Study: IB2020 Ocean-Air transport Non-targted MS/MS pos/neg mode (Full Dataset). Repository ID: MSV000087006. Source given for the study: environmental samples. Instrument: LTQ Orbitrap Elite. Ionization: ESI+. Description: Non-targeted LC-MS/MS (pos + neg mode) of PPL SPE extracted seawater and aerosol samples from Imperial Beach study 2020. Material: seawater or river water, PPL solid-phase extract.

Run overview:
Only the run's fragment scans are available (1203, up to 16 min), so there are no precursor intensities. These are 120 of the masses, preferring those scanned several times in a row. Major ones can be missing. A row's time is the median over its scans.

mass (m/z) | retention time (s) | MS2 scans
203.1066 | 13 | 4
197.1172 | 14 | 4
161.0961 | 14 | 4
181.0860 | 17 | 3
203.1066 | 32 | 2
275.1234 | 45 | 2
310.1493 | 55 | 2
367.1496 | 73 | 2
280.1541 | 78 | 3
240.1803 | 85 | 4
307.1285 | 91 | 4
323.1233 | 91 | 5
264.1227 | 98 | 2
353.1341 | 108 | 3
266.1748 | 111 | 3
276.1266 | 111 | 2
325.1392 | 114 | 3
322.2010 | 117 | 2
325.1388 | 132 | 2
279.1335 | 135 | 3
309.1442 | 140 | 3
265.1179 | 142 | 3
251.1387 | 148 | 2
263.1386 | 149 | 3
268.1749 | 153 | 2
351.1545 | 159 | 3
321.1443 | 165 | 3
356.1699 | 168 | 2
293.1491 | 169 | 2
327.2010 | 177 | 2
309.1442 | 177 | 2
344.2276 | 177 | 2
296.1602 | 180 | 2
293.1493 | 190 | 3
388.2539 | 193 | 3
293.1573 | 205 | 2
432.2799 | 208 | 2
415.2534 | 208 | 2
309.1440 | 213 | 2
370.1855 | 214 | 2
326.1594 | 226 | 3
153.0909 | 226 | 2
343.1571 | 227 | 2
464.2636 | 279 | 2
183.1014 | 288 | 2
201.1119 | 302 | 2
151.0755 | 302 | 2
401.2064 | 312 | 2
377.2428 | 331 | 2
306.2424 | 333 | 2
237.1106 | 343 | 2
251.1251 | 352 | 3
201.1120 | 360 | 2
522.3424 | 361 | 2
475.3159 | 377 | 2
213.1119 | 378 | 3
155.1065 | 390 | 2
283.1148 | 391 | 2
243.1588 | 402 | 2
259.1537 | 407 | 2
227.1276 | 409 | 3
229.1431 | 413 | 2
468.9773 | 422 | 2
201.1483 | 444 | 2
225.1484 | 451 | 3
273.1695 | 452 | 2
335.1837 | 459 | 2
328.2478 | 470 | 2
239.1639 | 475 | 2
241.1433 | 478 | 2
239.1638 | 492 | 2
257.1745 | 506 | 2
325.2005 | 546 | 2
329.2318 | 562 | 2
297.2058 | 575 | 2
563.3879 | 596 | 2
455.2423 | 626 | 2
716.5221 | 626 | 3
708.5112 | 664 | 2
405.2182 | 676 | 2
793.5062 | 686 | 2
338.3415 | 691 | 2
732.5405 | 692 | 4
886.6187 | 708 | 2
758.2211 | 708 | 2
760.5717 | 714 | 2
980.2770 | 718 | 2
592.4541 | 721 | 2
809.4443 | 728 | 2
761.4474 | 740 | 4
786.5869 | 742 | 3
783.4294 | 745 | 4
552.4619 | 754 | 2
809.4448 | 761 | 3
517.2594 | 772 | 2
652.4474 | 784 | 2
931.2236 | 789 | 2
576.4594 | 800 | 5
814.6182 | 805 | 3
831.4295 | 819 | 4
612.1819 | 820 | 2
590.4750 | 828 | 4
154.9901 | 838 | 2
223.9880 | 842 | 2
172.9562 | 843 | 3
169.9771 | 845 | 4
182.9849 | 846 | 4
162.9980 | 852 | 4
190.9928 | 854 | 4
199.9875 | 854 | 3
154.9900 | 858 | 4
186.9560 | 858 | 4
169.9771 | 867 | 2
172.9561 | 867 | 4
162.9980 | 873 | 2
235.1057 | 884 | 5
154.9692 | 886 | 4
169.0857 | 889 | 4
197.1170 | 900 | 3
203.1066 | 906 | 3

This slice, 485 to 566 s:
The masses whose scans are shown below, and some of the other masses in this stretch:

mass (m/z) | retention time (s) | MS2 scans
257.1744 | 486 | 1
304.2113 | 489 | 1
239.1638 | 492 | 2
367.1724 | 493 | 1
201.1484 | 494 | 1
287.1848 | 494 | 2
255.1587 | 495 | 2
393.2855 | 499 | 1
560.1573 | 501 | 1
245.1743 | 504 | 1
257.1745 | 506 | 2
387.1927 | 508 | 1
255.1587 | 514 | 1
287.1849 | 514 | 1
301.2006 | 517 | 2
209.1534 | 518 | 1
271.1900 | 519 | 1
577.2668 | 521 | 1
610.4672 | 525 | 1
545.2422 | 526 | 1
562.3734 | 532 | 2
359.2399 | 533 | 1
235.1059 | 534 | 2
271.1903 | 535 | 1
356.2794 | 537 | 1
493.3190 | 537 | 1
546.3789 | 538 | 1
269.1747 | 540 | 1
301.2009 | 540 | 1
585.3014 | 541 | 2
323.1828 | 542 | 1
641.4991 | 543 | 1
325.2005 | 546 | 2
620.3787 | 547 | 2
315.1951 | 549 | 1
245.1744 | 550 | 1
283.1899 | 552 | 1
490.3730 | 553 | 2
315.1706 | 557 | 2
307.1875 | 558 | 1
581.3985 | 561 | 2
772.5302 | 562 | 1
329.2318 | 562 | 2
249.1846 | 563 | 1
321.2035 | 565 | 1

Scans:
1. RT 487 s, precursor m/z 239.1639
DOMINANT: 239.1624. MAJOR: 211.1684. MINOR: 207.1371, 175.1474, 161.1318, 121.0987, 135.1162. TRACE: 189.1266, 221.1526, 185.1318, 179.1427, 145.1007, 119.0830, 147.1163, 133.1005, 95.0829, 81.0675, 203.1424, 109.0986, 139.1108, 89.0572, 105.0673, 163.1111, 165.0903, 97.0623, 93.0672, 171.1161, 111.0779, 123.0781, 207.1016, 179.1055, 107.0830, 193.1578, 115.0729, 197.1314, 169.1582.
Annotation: Composition C14H23O3+; not identified further.
Annotated peaks: m/z 239.1624 C14H23O3+ precursor; m/z 221.1526 C14H21O2+ loss of H2O; m/z 211.1684 C13H23O2+ loss of CO; m/z 207.1371 C13H19O2+ loss of CH4O; m/z 203.1424 C14H19O+ loss of 2 H2O; m/z 193.1578 C13H21O+ loss of CH2O2; m/z 189.1266 C13H17O+; m/z 185.1318 C14H17+ loss of 3 H2O; m/z 179.1427 C12H19O+ loss of C2H4O2; m/z 179.1055 C11H15O2+ loss of C3H8O; m/z 175.1474 C13H19+ loss of CH2O2 + H2O; m/z 171.1161 C13H15+; m/z 165.0903 C10H13O2+ loss of C4H10O; m/z 163.1111 C11H15O+ loss of C3H8O2; m/z 161.1318 C12H17+ loss of C2H6O3; m/z 147.1163 C11H15+ loss of C3H8O3; m/z 145.1007 C11H13+; m/z 139.1108 C9H15O+; m/z 135.1162 C10H15+; m/z 133.1005 C10H13+

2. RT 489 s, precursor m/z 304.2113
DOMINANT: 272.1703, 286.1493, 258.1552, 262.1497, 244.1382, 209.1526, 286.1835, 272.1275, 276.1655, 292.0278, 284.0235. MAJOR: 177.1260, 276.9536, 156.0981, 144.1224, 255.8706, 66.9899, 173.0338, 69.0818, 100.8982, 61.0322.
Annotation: Composition C15H30NO5+; not identified further. This ion alone may not settle the call.

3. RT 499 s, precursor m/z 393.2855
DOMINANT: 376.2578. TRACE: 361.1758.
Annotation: Composition C21H37N4O3+; not identified further.
Annotated peaks: m/z 376.2578 C21H34N3O3+ loss of NH3

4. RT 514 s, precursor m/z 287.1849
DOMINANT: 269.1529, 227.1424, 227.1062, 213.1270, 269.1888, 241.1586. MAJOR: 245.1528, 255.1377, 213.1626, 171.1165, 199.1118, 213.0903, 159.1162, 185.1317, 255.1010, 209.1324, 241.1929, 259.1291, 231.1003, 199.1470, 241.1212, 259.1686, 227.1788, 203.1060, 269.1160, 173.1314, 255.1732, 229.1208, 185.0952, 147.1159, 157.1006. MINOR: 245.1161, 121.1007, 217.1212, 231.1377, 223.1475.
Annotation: Tentative composition C15H27O5+. This ion alone may not settle the call.

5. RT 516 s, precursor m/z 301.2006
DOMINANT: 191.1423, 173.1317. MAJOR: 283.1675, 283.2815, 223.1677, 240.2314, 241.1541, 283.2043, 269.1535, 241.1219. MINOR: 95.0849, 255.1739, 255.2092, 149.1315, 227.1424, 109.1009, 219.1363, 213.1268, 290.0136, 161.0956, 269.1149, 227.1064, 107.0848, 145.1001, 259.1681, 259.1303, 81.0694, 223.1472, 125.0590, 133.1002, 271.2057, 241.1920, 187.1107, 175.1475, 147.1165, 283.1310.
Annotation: Tentative composition C16H29O5+. The call may need more than this one scan.
Annotated peaks: m/z 223.1677 C14H23O2+ loss of C2H6O3; m/z 219.1363 C14H19O2+; m/z 213.1268 C15H17O+; m/z 191.1423 C13H19O+; m/z 187.1107 C13H15O+; m/z 175.1475 C13H19+; m/z 173.1317 C13H17+; m/z 161.0956 C11H13O+; m/z 149.1315 C11H17+; m/z 147.1165 C11H15+; m/z 145.1001 C11H13+; m/z 133.1002 C10H13+; m/z 125.0590 C7H9O2+; m/z 109.1009 C8H13+; m/z 107.0848 C8H11+; m/z 95.0849 C7H11+; m/z 81.0694 C6H9+

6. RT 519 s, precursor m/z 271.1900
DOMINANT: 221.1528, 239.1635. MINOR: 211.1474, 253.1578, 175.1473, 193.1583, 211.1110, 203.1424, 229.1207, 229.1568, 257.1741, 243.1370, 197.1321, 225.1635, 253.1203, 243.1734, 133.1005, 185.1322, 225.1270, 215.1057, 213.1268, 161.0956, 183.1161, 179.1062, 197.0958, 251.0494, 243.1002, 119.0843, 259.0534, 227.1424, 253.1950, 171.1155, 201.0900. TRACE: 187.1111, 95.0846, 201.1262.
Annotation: Likely formula C15H26O4 ([M+H]+, ion C15H27O4+).
Annotated peaks: m/z 257.1741 C14H25O4+ loss of CH2; m/z 239.1635 C14H23O3+ loss of CH4O; m/z 221.1528 C14H21O2+; m/z 203.1424 C14H19O+; m/z 201.1262 C14H17O+; m/z 193.1583 C13H21O+ loss of C2H6O3; m/z 187.1111 C13H15O+; m/z 185.1322 C14H17+; m/z 183.1161 C14H15+; m/z 175.1473 C13H19+; m/z 171.1155 C13H15+; m/z 133.1005 C10H13+; m/z 119.0843 C9H11+; m/z 95.0846 C7H11+

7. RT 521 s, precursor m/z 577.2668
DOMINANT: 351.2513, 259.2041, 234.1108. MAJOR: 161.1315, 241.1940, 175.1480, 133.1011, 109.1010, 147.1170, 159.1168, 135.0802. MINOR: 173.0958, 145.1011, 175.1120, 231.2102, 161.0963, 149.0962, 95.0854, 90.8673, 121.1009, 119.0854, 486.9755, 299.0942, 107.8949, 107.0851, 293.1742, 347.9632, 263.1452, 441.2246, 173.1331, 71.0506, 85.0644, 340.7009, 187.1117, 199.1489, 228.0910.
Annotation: Tentative composition C27H45O11S+.
Annotated peaks: m/z 441.2246 C26H33O6+; m/z 351.2513 C21H35O4+; m/z 299.0942 C14H19O5S+; m/z 293.1742 C17H25O4+; m/z 263.1452 C16H23OS+; m/z 259.2041 C18H27O+; m/z 241.1940 C18H25+; m/z 231.2102 C17H27+; m/z 187.1117 C13H15O+; m/z 175.1480 C13H19+; m/z 173.0958 C12H13O+; m/z 161.1315 C12H17+; m/z 161.0963 C11H13O+; m/z 159.1168 C12H15+; m/z 149.0962 C10H13O+; m/z 147.1170 C11H15+; m/z 145.1011 C11H13+; m/z 135.0802 C9H11O+; m/z 133.1011 C10H13+; m/z 121.1009 C9H13+; m/z 119.0854 C9H11+; m/z 109.1010 C8H13+; m/z 107.0851 C8H11+; m/z 95.0854 C7H11+; m/z 85.0644 C5H9O+
Ranked candidates for C27H44O11S [M+H]+: 0.38 C=CC1CCC2C3CCC4C(OC5OC(CO)C(O)C(OS(=O)(=O)O)C5O)C(O)CCC4(CO)C3CCC12C; 0.62 none of these

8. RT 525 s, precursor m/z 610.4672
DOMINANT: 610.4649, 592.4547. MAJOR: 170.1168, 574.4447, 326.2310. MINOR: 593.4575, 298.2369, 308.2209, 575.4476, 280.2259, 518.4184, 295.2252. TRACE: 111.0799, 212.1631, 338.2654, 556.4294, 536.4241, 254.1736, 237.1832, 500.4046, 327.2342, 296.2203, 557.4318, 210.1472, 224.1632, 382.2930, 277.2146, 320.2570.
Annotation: Composition C35H64NO7+; not identified further.
Annotated peaks: m/z 610.4649 C35H64NO7+ precursor; m/z 592.4547 C35H62NO6+ loss of H2O; m/z 574.4447 C35H60NO5+ loss of 2 H2O; m/z 518.4184 C32H56NO4+ loss of C3H8O3; m/z 326.2310 C18H32NO4+; m/z 308.2209 C18H30NO3+; m/z 298.2369 C17H32NO3+; m/z 295.2252 C18H31O3+; m/z 280.2259 C17H30NO2+; m/z 254.1736 C14H24NO3+; m/z 212.1631 C12H22NO2+; m/z 170.1168 C9H16NO2+; m/z 111.0799 C7H11O+

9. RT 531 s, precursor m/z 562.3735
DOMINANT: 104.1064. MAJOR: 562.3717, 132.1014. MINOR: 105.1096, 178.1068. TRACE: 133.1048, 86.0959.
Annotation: Likely LDGCC 22:6, CCC=CCC=CCC=CCC=CCC=CCC=CCCC(=O)OCC(O)COC(OCC[N+](C)(C)C)C(=O)[O-] or a close isomer (C32H51NO7, [M+H]+).
Annotated peaks: m/z 562.3717 C32H52NO7+ precursor; m/z 178.1068 C7H16NO4+; m/z 132.1014 C6H14NO2+; m/z 104.1064 C5H14NO+

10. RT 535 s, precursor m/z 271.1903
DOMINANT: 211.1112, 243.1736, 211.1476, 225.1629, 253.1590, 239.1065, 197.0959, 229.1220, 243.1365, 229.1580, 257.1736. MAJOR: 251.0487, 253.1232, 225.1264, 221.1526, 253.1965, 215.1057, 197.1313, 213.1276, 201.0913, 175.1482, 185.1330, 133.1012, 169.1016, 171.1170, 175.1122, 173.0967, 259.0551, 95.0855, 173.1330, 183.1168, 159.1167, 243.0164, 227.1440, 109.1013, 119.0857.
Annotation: Composition C15H27O4+; not identified further. This scan alone may not settle the call.

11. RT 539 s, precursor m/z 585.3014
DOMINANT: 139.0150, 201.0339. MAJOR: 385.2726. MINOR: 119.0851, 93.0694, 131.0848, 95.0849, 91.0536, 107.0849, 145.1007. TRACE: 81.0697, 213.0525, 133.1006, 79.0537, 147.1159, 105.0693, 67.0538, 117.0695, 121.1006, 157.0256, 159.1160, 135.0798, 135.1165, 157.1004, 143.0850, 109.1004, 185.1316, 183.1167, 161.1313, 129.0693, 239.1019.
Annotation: By mass alone: 145.1007 C11H13+, 131.0848 C10H11+, 119.0851 C9H11+, 107.0849 C8H11+, 95.0849 C7H11+, 93.0694 C7H9+, 91.0536 C7H7+. No confident formula. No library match.

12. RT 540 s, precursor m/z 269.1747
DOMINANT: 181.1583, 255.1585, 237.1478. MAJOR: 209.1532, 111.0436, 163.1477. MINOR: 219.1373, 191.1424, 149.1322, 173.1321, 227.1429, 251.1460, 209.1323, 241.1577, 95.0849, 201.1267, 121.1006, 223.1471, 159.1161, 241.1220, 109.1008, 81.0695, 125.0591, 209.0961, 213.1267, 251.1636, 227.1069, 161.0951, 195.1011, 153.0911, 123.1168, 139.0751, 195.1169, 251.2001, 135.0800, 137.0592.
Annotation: Likely formula C15H24O4 ([M+H]+, ion C15H25O4+).
Annotated peaks: m/z 255.1585 C14H23O4+ loss of CH2; m/z 251.1636 C15H23O3+ loss of H2O; m/z 237.1478 C14H21O3+ loss of CH4O; m/z 219.1373 C14H19O2+; m/z 209.1532 C13H21O2+ loss of C2H4O2; m/z 201.1267 C14H17O+; m/z 195.1011 C11H15O3+ loss of C4H10O; m/z 191.1424 C13H19O+ loss of C2H6O3; m/z 181.1583 C12H21O+ loss of C3H4O3; m/z 173.1321 C13H17+; m/z 163.1477 C12H19+; m/z 159.1161 C12H15+; m/z 153.0911 C9H13O2+; m/z 149.1322 C11H17+; m/z 139.0751 C8H11O2+; m/z 137.0592 C8H9O2+; m/z 135.0800 C9H11O+; m/z 125.0591 C7H9O2+; m/z 123.1168 C9H15+; m/z 121.1006 C9H13+; m/z 111.0436 C6H7O2+; m/z 109.1008 C8H13+; m/z 95.0849 C7H11+; m/z 81.0695 C6H9+

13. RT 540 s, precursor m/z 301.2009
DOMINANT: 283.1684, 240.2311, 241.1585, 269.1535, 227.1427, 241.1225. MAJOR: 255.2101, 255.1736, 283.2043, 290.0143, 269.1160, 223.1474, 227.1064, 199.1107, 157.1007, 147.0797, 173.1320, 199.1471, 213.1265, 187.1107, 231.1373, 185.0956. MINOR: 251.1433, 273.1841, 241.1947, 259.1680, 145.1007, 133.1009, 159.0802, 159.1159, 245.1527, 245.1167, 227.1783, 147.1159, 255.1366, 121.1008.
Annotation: Tentative composition C16H29O5+. The call may need more than this one scan.

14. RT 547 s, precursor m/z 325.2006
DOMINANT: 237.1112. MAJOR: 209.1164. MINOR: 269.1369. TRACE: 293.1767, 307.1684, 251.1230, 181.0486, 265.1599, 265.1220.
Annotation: Likely formula C18H28O5 ([M+H]+, ion C18H29O5+).
Annotated peaks: m/z 269.1369 C14H21O5+ loss of C4H8; m/z 237.1112 C13H17O4+ loss of C5H12O; m/z 209.1164 C12H17O3+

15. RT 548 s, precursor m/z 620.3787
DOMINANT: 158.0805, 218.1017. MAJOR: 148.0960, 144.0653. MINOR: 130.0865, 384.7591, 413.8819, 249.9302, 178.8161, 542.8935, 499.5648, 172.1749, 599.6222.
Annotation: Tentative formulas, best first: C34H54NO9+, score 0.69. Under C34H54NO9+: assigned ions: 218.1017 C9H16NO5+, 158.0805 C7H12NO3+. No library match.

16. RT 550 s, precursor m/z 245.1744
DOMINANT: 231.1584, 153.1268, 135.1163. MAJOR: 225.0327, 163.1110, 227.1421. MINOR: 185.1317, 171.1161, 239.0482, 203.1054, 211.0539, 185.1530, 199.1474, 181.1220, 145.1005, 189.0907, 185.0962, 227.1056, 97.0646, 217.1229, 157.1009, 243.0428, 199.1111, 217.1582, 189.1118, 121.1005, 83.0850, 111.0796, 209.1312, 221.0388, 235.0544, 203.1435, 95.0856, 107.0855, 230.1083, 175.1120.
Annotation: Likely formula C13H24O4 ([M+H]+, ion C13H25O4+).
Annotated peaks: m/z 231.1584 C12H23O4+ loss of CH2; m/z 189.1118 C9H17O4+ loss of C4H8; m/z 185.1530 C11H21O2+ loss of C2H4O2; m/z 181.1220 C11H17O2+; m/z 163.1110 C11H15O+; m/z 157.1009 C12H13+; m/z 153.1268 C10H17O+ loss of C3H8O3; m/z 145.1005 C11H13+; m/z 135.1163 C10H15+; m/z 121.1005 C9H13+; m/z 111.0796 C7H11O+; m/z 107.0855 C8H11+; m/z 97.0646 C6H9O+; m/z 95.0856 C7H11+; m/z 83.0850 C6H11+
Ranked candidates for C13H24O4 [M+H]+: 0.11 Brassylic acid, O=C(O)CCCCCCCCCCCC(=O)O; 0.03 Dimethyl undecanedioate, COC(=O)CCCCCCCCCC(=O)OC; 0.86 none of these

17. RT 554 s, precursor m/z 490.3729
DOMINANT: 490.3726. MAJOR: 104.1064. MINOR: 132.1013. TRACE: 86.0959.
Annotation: Likely LDGCC 16:0, CCCCCCCCCCCCCCCC(=O)OCC(O)COC(OCC[N+](C)(C)C)C(=O)[O-] or a close isomer (C26H51NO7, [M+H]+).
Annotated peaks: m/z 490.3726 C26H52NO7+ precursor; m/z 132.1013 C6H14NO2+; m/z 104.1064 C5H14NO+

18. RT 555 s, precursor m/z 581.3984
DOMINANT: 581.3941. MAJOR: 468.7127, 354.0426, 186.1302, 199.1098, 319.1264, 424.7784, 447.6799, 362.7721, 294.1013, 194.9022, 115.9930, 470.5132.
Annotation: Composition C40H53O3+; not identified further. This scan alone may not settle the call.

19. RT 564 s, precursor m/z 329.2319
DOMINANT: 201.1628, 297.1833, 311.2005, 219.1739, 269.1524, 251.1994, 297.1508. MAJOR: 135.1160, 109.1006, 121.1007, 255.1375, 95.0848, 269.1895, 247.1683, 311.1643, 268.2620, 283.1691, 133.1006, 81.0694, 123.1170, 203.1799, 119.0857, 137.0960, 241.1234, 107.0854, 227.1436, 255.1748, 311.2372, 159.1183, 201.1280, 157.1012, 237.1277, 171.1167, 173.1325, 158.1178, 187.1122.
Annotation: Tentative composition C18H33O5+. This ion alone may not settle the call.

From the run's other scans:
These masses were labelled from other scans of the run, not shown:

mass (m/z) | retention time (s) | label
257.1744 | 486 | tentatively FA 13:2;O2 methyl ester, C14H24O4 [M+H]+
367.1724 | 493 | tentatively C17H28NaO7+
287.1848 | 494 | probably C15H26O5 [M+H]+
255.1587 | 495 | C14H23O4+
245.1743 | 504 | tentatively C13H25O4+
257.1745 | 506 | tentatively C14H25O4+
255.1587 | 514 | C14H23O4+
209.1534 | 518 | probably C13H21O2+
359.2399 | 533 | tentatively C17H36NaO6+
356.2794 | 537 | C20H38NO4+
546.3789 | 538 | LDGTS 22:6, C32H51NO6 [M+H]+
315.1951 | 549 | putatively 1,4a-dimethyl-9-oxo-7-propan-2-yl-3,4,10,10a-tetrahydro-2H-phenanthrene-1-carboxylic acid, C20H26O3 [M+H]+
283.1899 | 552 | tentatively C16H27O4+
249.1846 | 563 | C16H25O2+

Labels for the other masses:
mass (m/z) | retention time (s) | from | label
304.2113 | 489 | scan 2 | probably C15H30NO5+
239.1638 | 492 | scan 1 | C14H23O3+
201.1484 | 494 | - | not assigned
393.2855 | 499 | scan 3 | C21H37N4O3+
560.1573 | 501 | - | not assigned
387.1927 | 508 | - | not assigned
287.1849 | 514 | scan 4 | tentatively C15H27O5+
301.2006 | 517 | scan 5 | tentatively C16H29O5+
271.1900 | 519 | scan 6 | probably C15H26O4 [M+H]+
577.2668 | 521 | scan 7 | tentatively C27H45O11S+
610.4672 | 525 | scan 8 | C35H64NO7+
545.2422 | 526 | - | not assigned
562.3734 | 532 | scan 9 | likely LDGCC 22:6 or an isomer, C32H51NO7 [M+H]+
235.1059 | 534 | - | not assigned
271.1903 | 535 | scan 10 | probably C15H27O4+
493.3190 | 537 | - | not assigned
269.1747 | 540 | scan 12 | probably C15H24O4 [M+H]+
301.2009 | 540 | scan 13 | tentatively C16H29O5+
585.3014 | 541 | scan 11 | not assigned
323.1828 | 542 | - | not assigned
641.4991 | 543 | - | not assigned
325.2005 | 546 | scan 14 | probably C18H28O5 [M+H]+
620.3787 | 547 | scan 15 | not assigned
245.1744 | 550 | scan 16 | probably C13H24O4 [M+H]+
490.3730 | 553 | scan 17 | likely LDGCC 16:0 or an isomer, C26H51NO7 [M+H]+
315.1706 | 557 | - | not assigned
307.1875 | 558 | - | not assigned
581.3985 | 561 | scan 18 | probably C40H53O3+
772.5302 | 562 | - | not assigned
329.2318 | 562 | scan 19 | tentatively C18H33O5+
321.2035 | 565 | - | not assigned